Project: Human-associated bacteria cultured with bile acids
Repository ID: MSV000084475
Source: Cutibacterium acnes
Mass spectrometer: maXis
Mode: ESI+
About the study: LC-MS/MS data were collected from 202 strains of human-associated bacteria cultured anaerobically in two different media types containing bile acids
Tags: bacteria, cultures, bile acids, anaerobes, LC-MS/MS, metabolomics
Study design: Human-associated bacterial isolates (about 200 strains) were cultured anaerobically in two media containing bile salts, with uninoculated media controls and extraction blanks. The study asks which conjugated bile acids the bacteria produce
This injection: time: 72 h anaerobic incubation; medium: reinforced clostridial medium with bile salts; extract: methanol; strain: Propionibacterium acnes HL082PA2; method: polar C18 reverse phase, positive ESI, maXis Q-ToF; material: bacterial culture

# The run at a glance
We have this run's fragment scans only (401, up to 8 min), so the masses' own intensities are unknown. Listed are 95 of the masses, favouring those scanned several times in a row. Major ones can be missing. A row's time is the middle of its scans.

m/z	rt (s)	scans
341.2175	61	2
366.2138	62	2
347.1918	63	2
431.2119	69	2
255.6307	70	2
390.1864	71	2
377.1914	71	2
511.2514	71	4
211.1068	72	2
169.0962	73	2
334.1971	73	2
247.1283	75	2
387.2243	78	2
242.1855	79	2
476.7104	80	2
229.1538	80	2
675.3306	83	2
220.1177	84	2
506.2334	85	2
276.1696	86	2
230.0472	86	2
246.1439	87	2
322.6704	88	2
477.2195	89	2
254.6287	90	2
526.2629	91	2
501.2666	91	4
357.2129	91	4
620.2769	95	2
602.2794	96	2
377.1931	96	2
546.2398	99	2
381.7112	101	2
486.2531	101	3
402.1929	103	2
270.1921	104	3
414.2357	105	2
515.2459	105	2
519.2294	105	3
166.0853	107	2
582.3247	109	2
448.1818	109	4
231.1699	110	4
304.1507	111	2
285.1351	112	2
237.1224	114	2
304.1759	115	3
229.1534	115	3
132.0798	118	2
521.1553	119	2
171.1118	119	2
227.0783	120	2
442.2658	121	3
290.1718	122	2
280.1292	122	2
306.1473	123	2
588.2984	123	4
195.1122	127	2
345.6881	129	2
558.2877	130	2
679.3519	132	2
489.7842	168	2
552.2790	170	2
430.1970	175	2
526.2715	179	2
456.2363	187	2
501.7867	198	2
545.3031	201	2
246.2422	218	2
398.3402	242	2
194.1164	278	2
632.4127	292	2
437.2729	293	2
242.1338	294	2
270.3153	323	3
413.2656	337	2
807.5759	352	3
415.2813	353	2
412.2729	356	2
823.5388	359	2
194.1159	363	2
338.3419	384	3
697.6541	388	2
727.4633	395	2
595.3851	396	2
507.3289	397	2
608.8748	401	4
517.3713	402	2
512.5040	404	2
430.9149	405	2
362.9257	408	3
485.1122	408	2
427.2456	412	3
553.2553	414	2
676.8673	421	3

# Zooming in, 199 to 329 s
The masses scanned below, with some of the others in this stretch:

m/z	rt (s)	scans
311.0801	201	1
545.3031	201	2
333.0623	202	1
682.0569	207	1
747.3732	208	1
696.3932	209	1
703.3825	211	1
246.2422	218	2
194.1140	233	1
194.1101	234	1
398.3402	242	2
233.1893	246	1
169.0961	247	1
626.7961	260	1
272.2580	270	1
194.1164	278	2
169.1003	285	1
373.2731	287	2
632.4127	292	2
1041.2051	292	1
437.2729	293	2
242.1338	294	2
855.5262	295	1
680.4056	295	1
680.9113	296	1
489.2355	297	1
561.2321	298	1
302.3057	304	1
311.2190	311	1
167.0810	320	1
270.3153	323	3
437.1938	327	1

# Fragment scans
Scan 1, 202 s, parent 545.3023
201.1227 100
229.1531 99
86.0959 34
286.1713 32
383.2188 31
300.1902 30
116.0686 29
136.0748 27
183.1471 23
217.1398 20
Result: By mass alone: 86.0959 C5H12N+. Possible markers: 86.0959 (leucine or isoleucine immonium).

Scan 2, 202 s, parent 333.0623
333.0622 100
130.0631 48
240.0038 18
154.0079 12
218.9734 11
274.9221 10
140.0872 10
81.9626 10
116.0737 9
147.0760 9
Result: Tentatively Sulfadimethoxine, COc1cc(NS(=O)(=O)c2ccc(N)cc2)nc(OC)n1 (C12H14N4O4S, [M+Na]+). Another ion of the same compound would help confirm this.
Annotated peaks:
  333.0622 = precursor
  240.0038 = C6H7N3NaO4S+ (loss of C6H7N)
  147.0760 = C5H11N2O3+
  130.0631 = C7H9NNa+

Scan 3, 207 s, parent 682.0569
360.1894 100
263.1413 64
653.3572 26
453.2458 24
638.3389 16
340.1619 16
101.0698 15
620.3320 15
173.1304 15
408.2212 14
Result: Unknown.

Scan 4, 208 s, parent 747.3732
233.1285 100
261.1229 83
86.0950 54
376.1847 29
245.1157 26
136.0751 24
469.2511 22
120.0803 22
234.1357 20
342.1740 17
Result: Likely formula C39H50N6O9 ([M+H]+, ion C39H51N6O9+). This scan alone may not settle the call.
Annotated peaks:
  469.2511 = C30H33N2O3+
  261.1229 = C14H17N2O3+
  234.1357 = C11H16N5O+
  233.1285 = C13H17N2O2+
  136.0751 = C8H10NO+
  120.0803 = C8H10N+

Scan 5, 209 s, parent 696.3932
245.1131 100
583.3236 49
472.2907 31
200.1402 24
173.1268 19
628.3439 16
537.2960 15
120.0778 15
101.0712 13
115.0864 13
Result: By mass alone: 115.0864 C5H11N2O+, 101.0712 C4H9N2O+.

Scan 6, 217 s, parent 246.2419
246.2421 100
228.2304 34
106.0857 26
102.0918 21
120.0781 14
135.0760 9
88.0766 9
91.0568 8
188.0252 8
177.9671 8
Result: Ion formula probably C14H32NO2+.

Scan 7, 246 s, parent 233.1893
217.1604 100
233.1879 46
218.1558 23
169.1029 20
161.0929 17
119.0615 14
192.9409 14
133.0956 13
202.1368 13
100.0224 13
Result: Composition C16H25O+; not identified further. This scan alone may not settle the call.

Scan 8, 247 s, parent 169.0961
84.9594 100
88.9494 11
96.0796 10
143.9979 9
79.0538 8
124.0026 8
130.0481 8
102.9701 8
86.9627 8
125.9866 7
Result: Ion formula probably C8H13N2O2+. This scan alone may not settle the call. Much of the strong signal is not assigned to this ion.

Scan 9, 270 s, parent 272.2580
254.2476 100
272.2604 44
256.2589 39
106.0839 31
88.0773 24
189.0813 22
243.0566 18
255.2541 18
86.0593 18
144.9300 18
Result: Composition C16H34NO2+; not identified further. Much of the strong signal is not assigned to this ion.

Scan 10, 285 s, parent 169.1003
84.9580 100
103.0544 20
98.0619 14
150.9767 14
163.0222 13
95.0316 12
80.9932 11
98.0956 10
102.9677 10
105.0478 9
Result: By mass alone: 103.0544 C8H7+.

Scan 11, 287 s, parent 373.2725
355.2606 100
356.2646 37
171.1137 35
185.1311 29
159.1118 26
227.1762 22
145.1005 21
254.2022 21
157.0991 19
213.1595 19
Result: Ion formula probably C24H37O3+. Much of the strong signal is not assigned to this ion.

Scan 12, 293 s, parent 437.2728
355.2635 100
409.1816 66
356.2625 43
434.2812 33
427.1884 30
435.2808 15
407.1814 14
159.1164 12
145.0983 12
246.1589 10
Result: Ion formula probably C25H41O4S+. This scan alone may not settle the call. Much of the strong signal is not assigned to this ion.

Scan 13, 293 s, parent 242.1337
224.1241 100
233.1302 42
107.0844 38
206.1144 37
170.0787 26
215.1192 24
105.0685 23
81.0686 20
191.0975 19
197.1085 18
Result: Losses from the precursor: H2O to 224.1241.

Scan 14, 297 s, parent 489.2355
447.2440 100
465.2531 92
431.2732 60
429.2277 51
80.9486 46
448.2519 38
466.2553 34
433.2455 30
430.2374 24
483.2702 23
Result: Not annotated.

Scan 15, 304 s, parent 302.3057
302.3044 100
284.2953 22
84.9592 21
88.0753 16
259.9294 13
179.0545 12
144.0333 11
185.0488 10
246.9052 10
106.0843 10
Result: Composition C18H40NO2+; not identified further.

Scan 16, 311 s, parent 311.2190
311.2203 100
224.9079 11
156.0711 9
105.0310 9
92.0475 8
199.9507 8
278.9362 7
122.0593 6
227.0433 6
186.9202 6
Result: Ion formula probably C16H32NaO4+. Another ion of the same compound would help confirm this.

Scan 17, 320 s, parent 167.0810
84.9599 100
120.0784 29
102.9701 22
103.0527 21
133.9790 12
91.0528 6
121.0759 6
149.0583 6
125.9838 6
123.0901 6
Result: Ion formula probably C8H11N2O2+. This spectrum alone may not be enough to confirm it. Much of the strong signal is not assigned to this ion.

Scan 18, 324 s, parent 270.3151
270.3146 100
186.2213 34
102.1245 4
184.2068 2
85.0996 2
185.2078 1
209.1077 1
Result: Composition C18H40N+; not identified further. This scan alone may not settle the call.
Annotated peaks:
  270.3146 = precursor
  186.2213 = C12H28N+ (loss of C6H12)
  184.2068 = C12H26N+ (loss of C6H14)

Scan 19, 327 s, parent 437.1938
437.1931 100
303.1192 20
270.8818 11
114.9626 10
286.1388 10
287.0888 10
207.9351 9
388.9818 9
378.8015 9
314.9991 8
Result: Ion formula probably C24H30NaO6+. This scan alone may not settle the call.

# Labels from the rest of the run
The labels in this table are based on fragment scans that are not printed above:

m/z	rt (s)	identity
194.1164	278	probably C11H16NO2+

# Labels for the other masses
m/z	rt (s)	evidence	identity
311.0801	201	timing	probably [M+H]+ of the molecule that gives 333.0623 (tentatively Sulfadimethoxine), often an added standard
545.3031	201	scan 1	not assigned
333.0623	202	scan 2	tentatively Sulfadimethoxine, C12H14N4O4S [M+Na]+, often an added standard
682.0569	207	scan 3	not assigned
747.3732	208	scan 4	probably C39H50N6O9 [M+H]+
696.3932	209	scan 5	not assigned
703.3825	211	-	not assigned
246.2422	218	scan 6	tentatively C14H32NO2+
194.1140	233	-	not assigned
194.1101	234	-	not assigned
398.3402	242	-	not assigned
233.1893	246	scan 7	probably C16H25O+
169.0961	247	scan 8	tentatively C8H13N2O2+ (the spectrum may be mixed)
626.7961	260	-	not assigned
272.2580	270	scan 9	probably C16H34NO2+ (the spectrum may be mixed)
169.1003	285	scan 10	not assigned
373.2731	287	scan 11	tentatively C24H37O3+ (the spectrum may be mixed)
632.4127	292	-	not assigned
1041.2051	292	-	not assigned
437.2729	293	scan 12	tentatively C25H41O4S+ (the spectrum may be mixed)
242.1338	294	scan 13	not assigned
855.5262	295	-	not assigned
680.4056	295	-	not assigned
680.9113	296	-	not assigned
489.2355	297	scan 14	not assigned
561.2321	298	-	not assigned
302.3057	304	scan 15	probably C18H40NO2+
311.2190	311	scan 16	tentatively C16H32NaO4+
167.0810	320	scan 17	tentatively C8H11N2O2+ (the spectrum may be mixed)
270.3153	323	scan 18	probably C18H40N+
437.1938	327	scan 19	tentatively C24H30NaO6+

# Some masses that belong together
- At 202 s, 2 masses probably come from one molecule, tentatively Sulfadimethoxine (C12H14N4O4S), often an added standard: 333.0623 [M+Na]+ and 311.0801 [M+H]+.